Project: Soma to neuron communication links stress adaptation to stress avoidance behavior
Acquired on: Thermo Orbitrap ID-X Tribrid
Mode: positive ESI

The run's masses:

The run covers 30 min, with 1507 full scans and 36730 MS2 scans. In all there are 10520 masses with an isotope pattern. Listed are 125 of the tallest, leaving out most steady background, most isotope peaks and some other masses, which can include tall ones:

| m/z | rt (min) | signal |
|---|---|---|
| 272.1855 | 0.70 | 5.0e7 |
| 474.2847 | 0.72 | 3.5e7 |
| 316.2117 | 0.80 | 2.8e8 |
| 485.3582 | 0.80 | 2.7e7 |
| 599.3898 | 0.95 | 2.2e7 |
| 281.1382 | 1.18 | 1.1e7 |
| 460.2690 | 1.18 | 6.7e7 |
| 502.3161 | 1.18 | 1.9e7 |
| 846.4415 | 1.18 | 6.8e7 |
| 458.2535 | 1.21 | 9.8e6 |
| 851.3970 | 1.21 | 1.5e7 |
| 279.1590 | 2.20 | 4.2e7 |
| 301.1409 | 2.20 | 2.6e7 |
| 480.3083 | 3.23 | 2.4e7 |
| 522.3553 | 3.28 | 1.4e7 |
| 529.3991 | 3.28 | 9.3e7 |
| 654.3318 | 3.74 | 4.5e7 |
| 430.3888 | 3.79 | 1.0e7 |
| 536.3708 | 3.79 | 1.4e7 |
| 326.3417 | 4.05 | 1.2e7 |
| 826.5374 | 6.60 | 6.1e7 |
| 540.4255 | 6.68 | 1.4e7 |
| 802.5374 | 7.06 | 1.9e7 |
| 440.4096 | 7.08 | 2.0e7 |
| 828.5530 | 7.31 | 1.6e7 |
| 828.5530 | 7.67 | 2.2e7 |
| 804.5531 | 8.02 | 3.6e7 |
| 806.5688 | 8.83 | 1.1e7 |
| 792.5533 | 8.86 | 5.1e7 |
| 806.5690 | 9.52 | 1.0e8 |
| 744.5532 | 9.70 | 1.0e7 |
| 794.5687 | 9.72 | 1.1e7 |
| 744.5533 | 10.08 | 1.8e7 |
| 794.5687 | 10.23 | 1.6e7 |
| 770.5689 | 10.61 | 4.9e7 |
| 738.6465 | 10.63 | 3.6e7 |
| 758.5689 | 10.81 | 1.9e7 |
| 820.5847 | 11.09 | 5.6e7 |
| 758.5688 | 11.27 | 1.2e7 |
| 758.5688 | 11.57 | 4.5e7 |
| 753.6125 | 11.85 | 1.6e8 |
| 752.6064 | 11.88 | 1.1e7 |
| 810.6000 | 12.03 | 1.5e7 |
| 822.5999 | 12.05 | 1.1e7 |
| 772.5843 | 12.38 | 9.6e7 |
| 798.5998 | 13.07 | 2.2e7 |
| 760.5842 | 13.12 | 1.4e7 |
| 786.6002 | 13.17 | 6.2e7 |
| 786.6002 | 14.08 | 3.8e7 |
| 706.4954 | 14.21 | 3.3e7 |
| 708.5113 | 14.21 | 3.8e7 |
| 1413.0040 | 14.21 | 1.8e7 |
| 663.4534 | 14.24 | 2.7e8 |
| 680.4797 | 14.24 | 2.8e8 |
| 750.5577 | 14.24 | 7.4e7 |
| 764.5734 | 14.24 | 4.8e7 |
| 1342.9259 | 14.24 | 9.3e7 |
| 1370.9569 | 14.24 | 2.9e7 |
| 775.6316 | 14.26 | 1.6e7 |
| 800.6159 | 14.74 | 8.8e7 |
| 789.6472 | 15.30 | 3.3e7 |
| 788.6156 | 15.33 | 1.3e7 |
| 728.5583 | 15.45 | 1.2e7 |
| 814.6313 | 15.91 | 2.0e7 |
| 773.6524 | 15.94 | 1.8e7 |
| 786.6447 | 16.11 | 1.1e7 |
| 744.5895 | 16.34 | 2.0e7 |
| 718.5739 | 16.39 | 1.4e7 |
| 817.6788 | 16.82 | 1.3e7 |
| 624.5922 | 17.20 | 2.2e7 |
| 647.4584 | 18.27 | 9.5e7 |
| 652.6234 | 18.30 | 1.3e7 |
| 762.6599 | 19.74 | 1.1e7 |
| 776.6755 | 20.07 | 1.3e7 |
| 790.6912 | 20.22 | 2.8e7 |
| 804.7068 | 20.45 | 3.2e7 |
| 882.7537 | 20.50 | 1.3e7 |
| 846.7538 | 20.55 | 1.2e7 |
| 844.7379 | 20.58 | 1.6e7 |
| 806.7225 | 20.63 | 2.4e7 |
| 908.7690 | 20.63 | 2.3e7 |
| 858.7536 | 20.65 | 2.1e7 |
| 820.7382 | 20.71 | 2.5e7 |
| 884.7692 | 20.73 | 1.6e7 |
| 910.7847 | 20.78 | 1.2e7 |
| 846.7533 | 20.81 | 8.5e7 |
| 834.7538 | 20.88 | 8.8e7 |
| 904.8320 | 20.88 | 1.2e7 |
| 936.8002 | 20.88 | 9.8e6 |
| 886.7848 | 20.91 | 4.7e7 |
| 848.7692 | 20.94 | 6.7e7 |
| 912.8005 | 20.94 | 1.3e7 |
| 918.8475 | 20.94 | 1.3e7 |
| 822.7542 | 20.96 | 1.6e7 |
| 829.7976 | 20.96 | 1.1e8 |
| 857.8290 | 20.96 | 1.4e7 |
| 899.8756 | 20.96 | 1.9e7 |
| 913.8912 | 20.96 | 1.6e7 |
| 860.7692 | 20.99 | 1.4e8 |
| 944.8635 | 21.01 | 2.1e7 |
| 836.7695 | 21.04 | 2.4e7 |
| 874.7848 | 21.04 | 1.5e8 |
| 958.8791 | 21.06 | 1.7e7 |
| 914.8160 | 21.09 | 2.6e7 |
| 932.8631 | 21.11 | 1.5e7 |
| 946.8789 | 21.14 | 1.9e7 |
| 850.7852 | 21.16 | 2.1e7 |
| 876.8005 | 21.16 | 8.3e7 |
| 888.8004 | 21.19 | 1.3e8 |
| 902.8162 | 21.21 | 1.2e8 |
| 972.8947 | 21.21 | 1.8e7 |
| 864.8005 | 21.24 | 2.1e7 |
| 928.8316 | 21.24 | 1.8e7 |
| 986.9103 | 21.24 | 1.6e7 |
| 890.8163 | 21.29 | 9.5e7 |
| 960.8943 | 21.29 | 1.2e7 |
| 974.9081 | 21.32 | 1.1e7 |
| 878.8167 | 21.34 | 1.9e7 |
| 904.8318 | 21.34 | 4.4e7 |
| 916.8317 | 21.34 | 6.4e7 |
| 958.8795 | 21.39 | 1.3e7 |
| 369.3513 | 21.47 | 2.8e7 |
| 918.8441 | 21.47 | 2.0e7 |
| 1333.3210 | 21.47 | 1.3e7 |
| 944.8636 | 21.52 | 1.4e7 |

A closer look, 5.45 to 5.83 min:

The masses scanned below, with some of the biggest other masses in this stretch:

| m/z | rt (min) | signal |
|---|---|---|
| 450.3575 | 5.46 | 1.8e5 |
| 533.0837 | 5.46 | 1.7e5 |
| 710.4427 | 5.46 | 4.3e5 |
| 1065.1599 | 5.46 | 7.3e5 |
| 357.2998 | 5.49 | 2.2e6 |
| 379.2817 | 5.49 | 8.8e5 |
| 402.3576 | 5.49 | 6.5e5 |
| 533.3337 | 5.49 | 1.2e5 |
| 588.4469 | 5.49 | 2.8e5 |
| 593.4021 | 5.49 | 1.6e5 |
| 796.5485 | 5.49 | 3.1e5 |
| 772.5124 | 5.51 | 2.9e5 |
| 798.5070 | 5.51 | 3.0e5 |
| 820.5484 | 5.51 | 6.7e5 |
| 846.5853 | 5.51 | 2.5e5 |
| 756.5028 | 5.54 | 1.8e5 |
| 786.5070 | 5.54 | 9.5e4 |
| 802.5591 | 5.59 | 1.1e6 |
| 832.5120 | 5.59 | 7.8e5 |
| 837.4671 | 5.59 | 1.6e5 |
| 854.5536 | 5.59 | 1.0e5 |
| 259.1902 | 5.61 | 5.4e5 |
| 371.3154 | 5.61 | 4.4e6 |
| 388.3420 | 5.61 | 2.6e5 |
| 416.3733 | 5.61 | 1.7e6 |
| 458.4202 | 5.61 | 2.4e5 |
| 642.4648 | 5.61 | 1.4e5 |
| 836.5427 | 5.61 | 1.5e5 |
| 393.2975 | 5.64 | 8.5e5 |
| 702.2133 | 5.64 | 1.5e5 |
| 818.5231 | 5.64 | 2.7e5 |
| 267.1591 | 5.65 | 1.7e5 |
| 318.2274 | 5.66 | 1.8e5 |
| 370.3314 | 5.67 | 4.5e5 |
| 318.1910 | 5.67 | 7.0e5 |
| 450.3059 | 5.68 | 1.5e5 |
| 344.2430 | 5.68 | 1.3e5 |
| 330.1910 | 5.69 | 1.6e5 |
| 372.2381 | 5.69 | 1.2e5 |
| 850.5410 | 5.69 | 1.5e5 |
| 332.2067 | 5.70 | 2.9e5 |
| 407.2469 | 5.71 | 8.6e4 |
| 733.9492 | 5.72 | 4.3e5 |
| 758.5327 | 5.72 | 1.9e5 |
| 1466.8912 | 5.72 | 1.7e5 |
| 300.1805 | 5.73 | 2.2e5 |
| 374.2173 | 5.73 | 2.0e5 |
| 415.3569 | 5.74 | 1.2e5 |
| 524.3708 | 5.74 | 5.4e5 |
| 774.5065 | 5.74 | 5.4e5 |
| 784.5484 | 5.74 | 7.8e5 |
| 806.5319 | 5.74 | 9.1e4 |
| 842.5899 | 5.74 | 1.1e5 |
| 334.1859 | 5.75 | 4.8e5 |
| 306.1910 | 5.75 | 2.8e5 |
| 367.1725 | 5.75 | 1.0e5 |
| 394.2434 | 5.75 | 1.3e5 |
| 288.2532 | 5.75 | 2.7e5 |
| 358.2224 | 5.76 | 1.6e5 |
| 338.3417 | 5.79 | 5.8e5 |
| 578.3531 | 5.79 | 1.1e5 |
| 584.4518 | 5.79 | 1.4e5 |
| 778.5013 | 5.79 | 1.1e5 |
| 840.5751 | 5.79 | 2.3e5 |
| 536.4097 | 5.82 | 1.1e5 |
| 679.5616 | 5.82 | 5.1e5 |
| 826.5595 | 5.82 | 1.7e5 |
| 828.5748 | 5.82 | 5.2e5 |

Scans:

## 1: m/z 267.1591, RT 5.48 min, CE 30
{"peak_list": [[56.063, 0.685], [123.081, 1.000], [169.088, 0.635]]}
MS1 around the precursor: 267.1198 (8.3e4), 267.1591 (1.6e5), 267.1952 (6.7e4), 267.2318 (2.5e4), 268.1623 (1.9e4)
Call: Composition C15H23O4+; not identified further. This scan alone may not settle the call. Estimated probability 0.98. The spectrum may be mixed.
Assigned peaks:
  123.081 = C8H11O+

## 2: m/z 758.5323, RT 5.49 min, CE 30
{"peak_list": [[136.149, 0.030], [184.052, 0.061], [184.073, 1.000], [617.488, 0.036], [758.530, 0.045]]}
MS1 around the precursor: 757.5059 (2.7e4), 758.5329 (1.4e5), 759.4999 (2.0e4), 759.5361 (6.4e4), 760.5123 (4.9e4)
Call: Ion formula probably C41H77NO9P+.
Assigned peaks:
  184.073 = C5H15NO4P+
  758.530 = C41H77NO9P+ (precursor)

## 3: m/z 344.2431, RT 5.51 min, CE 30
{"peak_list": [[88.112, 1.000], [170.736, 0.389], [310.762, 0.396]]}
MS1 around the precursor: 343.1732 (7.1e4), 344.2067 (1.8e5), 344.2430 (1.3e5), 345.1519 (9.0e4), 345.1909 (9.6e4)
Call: Ion formula probably C18H34NO5+. This scan alone may not settle the call. Estimated probability 0.85. The spectrum may be mixed.
Assigned peaks:
  88.112 = C5H14N+

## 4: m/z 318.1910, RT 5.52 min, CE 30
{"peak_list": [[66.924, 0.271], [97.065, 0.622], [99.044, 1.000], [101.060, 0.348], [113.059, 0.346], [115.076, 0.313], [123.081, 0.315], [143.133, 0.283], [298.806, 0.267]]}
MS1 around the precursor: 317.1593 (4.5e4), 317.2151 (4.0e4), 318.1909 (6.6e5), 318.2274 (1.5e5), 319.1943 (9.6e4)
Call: Ion formula probably C15H28NO6+. Estimated probability 0.87.
Assigned peaks:
  97.065 = C6H9O+
  99.044 = C5H7O2+
  101.060 = C5H9O2+
  113.059 = C6H9O2+
  115.076 = C6H11O2+
  123.081 = C8H11O+

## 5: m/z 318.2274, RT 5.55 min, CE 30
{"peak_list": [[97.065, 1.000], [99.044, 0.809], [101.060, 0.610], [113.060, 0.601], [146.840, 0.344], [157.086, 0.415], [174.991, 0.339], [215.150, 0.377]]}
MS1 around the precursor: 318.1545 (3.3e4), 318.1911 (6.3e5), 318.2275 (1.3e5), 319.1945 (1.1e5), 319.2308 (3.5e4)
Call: Ion formula probably C16H32NO5+. Estimated probability 0.52. The spectrum may be mixed.
Assigned peaks:
  97.065 = C6H9O+
  99.044 = C5H7O2+
  101.060 = C5H9O2+
  113.060 = C6H9O2+
  157.086 = C8H13O3+

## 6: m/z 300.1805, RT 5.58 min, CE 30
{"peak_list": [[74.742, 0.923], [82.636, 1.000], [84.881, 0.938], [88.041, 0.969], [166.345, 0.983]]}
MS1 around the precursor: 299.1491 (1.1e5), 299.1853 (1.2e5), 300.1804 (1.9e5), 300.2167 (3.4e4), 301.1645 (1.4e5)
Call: Ion formula probably C15H26NO5+. This ion alone may not settle the call. Some main peaks are unassigned, so the spectrum may be mixed.

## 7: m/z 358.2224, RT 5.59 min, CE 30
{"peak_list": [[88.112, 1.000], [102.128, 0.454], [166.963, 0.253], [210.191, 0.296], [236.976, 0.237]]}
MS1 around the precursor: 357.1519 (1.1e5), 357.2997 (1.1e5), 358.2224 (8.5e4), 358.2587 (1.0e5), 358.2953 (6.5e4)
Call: Composition C18H32NO6+; not identified further. This ion alone may not settle the call. Estimated probability 0.90.
Assigned peaks:
  88.112 = C5H14N+
  102.128 = C6H16N+

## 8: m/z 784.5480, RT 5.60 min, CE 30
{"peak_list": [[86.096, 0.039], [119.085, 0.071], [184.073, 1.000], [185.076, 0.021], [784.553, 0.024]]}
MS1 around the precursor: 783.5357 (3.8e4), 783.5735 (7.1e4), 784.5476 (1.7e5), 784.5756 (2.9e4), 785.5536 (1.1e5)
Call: Ion formula probably C43H79NO9P+.
Assigned peaks:
  119.085 = C9H11+
  184.073 = C5H15NO4P+
  784.553 = C43H79NO9P+ (precursor)

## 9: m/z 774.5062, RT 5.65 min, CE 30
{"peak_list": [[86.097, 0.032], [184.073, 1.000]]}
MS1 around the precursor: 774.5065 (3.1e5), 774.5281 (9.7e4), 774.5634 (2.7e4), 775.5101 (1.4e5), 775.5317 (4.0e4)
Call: Fragments are those of a phosphatidylcholine. Mass fits PC 36:8, C44H72NO8P, as [M+H]+. Only the total of carbons and double bonds is known.
Assigned peaks:
  184.073 = C5H15NO4P+

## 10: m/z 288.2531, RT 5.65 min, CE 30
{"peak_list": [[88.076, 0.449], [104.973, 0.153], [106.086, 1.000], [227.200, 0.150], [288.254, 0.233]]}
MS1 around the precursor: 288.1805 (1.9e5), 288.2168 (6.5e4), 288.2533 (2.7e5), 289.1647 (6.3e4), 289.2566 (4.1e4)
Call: [M+H]+ of C16H33NO3: Lauryl diethanolamide, CCCCCCCCCCCC(=O)N(CCO)CCO, or an isomer much like it. Estimated probability 0.99.
Assigned peaks:
  88.076 = C4H10NO+
  106.086 = C4H12NO2+
  227.200 = C14H27O2+
  288.254 = C16H34NO3+ (precursor)
Possible structures for C16H33NO3 [M+H]+ (probability):
  Lauryl diethanolamide, CCCCCCCCCCCC(=O)N(CCO)CCO (16%)
  other (84%)

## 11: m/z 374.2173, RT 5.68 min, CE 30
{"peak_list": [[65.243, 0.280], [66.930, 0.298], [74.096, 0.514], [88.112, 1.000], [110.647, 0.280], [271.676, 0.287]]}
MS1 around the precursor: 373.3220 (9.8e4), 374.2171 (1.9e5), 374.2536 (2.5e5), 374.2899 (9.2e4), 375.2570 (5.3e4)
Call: Ion formula probably C18H32NO7+. This scan alone may not settle the call. Estimated probability 0.83. The spectrum may be mixed.
Assigned peaks:
  74.096 = C4H12N+
  88.112 = C5H14N+

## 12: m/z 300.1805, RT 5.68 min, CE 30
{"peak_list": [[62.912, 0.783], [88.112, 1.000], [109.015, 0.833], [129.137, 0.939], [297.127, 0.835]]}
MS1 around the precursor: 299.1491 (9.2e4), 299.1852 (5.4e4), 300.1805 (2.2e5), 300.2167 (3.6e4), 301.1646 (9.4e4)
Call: Ion formula probably C15H26NO5+. This ion alone may not settle the call. Some main peaks are unassigned, so the spectrum may be mixed.

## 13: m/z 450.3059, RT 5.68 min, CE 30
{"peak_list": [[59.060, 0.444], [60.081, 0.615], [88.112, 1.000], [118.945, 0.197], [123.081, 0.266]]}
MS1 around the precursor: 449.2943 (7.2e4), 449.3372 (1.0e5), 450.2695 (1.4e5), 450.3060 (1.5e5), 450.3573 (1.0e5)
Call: Ion formula probably C22H44NO8+. This ion alone may not settle the call. Estimated probability 0.60. The spectrum may be mixed.
Assigned peaks:
  60.081 = C3H10N+
  88.112 = C5H14N+
  123.081 = C8H11O+

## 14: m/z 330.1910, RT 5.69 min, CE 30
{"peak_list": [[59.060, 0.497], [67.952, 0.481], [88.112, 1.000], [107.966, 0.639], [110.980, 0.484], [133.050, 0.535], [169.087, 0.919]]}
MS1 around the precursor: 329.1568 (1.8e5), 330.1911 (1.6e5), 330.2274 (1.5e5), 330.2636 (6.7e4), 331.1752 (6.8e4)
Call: Composition C16H28NO6+; not identified further. This scan alone may not settle the call. The spectrum may be mixed.

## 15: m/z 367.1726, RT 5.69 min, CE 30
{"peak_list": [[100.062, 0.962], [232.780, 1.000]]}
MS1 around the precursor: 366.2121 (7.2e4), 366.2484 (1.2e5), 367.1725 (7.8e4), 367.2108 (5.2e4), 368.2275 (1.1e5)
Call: Composition C17H28NaO7+; not identified further. This ion alone may not settle the call. Some main peaks are unassigned, so the spectrum may be mixed. The spectrum may be mixed.

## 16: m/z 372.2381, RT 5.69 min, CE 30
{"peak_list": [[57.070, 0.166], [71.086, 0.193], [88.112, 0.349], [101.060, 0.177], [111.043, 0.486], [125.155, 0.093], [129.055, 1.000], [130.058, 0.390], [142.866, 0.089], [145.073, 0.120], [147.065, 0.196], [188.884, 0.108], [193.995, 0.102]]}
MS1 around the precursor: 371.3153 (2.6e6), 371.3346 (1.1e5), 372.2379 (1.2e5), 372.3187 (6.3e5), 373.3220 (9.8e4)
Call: Ion formula probably C19H34NO6+. This scan alone may not settle the call. Estimated probability 0.70. The spectrum may be mixed.
Assigned peaks:
  57.070 = C4H9+
  71.086 = C5H11+
  88.112 = C5H14N+
  101.060 = C5H9O2+
  111.043 = C6H7O2+
  129.055 = C6H9O3+
  147.065 = C6H11O4+

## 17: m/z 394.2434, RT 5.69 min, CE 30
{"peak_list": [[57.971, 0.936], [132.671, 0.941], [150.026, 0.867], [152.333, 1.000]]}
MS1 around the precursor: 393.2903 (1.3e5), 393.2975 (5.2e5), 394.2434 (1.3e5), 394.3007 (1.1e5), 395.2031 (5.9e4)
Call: Ion formula probably C18H36NO8+. This scan alone may not settle the call. Some main peaks are unassigned, so the spectrum may be mixed. The spectrum may be mixed.

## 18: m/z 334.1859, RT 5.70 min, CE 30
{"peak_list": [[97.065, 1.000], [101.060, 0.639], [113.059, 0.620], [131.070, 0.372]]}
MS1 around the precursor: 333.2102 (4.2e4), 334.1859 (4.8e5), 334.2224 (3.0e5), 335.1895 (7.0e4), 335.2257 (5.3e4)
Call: Composition C15H28NO7+; not identified further. Estimated probability 0.97.
Assigned peaks:
  97.065 = C6H9O+
  101.060 = C5H9O2+
  113.059 = C6H9O2+
  131.070 = C6H11O3+

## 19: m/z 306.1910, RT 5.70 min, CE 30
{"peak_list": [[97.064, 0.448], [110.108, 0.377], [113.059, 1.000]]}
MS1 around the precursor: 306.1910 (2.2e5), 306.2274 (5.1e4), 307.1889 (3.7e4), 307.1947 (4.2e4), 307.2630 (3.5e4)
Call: Ion formula probably C14H28NO6+. Estimated probability 0.89.
Assigned peaks:
  97.064 = C6H9O+
  113.059 = C6H9O2+

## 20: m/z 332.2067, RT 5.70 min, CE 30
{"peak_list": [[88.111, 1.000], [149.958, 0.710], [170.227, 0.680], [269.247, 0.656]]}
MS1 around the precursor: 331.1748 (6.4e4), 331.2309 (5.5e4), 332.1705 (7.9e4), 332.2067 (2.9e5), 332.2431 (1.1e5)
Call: Ion formula probably C16H30NO6+. This scan alone may not settle the call. Some main peaks are unassigned, so the spectrum may be mixed.

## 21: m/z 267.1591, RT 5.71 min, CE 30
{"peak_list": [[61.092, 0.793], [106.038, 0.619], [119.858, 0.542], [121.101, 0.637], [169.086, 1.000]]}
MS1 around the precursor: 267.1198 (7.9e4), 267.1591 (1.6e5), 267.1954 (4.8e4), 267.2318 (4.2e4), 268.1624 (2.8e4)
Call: Ion formula probably C15H23O4+. The spectrum may be mixed.

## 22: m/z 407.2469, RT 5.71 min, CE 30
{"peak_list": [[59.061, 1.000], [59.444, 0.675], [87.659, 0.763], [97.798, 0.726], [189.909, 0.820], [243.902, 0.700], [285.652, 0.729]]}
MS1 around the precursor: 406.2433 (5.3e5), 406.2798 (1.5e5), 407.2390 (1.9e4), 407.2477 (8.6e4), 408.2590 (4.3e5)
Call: Ion formula probably C19H36NO8+. What was isolated is the M+1 isotope of that ion. The spectrum may be mixed.

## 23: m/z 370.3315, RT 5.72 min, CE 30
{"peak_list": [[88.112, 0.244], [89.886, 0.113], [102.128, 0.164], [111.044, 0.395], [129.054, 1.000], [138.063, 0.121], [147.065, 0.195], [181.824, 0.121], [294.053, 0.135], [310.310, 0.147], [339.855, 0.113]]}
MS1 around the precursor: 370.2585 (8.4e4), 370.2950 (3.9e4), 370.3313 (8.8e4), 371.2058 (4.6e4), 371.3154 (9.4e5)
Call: Composition C22H44NO3+; not identified further. Estimated probability 0.97. Likely class: Fatty Acyls.
Assigned peaks:
  88.112 = C5H14N+
  102.128 = C6H16N+
  111.044 = C6H7O2+
  129.054 = C6H9O3+
  310.310 = C20H40NO+

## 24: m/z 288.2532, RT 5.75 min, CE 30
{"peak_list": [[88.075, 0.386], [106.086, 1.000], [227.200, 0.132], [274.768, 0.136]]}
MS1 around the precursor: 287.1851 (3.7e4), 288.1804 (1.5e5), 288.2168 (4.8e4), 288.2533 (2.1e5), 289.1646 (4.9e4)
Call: [M+H]+ of C16H33NO3: Lauryl diethanolamide, CCCCCCCCCCCC(=O)N(CCO)CCO, or an isomer much like it. Estimated probability 0.99.
Assigned peaks:
  88.075 = C4H10NO+
  106.086 = C4H12NO2+
  227.200 = C14H27O2+
Possible structures for C16H33NO3 [M+H]+ (probability):
  Lauryl diethanolamide, CCCCCCCCCCCC(=O)N(CCO)CCO (16%)
  other (84%)

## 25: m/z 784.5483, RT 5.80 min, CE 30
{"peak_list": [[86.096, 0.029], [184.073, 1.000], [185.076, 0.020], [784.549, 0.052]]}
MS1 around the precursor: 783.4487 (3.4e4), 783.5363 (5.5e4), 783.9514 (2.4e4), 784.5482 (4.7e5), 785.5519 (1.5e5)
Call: Ion formula probably C43H79NO9P+.
Assigned peaks:
  184.073 = C5H15NO4P+
  784.549 = C43H79NO9P+ (precursor)

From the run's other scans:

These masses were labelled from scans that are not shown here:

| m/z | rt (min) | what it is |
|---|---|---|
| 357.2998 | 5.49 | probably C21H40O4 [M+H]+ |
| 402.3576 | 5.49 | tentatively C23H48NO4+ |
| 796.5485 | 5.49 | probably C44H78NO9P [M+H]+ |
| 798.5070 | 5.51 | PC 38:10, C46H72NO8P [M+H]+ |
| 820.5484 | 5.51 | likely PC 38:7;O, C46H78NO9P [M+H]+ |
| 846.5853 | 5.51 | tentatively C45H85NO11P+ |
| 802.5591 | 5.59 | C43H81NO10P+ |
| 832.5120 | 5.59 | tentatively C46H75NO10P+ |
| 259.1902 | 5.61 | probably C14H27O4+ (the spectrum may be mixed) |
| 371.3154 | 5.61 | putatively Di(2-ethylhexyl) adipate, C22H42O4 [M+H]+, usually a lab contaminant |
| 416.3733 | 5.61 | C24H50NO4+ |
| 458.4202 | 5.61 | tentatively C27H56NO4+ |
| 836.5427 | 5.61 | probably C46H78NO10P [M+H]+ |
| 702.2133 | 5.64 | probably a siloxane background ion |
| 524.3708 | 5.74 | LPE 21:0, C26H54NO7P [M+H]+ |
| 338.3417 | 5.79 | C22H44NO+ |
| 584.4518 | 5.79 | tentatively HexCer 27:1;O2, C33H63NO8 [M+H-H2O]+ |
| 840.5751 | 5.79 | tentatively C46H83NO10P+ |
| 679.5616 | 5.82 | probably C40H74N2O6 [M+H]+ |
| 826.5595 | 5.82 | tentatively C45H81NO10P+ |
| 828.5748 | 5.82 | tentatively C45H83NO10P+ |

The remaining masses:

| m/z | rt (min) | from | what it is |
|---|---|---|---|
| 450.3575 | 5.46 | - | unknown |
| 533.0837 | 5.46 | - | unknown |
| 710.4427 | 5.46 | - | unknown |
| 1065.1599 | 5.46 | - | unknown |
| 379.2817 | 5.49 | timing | probably [M+Na]+ of the molecule that gives 357.2998 (C21H40O4) |
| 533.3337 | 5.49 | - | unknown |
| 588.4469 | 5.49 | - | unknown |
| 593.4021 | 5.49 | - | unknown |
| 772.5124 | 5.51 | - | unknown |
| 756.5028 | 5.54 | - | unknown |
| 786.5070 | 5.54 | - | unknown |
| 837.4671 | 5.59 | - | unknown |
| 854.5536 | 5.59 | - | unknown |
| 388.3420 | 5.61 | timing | probably [M+NH4]+ of the molecule that gives 371.3154 (putatively Di(2-ethylhexyl) adipate), usually a lab contaminant |
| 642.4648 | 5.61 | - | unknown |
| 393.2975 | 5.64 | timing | probably [M+Na]+ of the molecule that gives 371.3154 (putatively Di(2-ethylhexyl) adipate), usually a lab contaminant |
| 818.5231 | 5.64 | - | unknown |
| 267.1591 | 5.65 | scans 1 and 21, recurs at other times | probably C15H23O4+ (the spectrum may be mixed) (perhaps background, or a peak's tail) |
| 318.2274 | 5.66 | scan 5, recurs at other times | tentatively C16H32NO5+ (the spectrum may be mixed) (perhaps background, or a peak's tail) |
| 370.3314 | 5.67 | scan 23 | C22H44NO3+ |
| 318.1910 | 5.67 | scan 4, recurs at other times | tentatively C15H28NO6+ (perhaps background, or a peak's tail) |
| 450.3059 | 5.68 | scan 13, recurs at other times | tentatively C22H44NO8+ (the spectrum may be mixed) (perhaps background, or a peak's tail) |
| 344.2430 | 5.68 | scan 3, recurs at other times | tentatively C18H34NO5+ (the spectrum may be mixed) (perhaps background, or a peak's tail) |
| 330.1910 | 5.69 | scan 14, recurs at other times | probably C16H28NO6+ (the spectrum may be mixed) (perhaps background, or a peak's tail) |
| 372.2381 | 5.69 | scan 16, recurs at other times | tentatively C19H34NO6+ (the spectrum may be mixed) (perhaps background, or a peak's tail) |
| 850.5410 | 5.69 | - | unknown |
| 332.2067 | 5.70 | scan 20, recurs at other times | tentatively C16H30NO6+ (the spectrum may be mixed) (perhaps background, or a peak's tail) |
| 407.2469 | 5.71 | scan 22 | perhaps an isotope peak of C19H36NO8+ |
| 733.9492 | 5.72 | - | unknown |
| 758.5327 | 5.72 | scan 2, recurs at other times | tentatively C41H77NO9P+ (perhaps background, or a peak's tail) |
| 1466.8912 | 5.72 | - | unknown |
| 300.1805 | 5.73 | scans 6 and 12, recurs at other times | tentatively C15H26NO5+ (the spectrum may be mixed) (perhaps background, or a peak's tail) |
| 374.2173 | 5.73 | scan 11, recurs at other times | tentatively C18H32NO7+ (the spectrum may be mixed) (perhaps background, or a peak's tail) |
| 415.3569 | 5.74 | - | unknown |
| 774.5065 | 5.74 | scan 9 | PC 36:8, C44H72NO8P [M+H]+ |
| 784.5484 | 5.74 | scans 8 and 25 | tentatively C43H79NO9P+ |
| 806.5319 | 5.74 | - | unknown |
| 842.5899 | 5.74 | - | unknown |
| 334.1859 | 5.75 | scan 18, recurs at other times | C15H28NO7+ (perhaps background, or a peak's tail) |
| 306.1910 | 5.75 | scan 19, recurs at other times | tentatively C14H28NO6+ (perhaps background, or a peak's tail) |
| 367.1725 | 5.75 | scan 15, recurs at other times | probably C17H28NaO7+ (the spectrum may be mixed) (perhaps background, or a peak's tail) |
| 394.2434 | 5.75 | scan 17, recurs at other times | tentatively C18H36NO8+ (the spectrum may be mixed) (perhaps background, or a peak's tail) |
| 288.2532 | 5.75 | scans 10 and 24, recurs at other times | Lauryl diethanolamide or an isomer, C16H33NO3 [M+H]+, usually a lab contaminant (perhaps background, or a peak's tail) |
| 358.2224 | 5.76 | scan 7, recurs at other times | probably C18H32NO6+ (perhaps background, or a peak's tail) |
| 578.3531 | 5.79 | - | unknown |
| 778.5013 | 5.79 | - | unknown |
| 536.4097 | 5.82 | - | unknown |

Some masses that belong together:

- At 5.49 min, 2 masses probably come from one molecule, C21H40O4: 357.2998 [M+H]+ and 379.2817 [M+Na]+.
- At 5.61 min, 3 masses probably come from one molecule, putatively Di(2-ethylhexyl) adipate (C22H42O4), usually a lab contaminant: 371.3154 [M+H]+, 393.2975 [M+Na]+ and 388.3420 [M+NH4]+.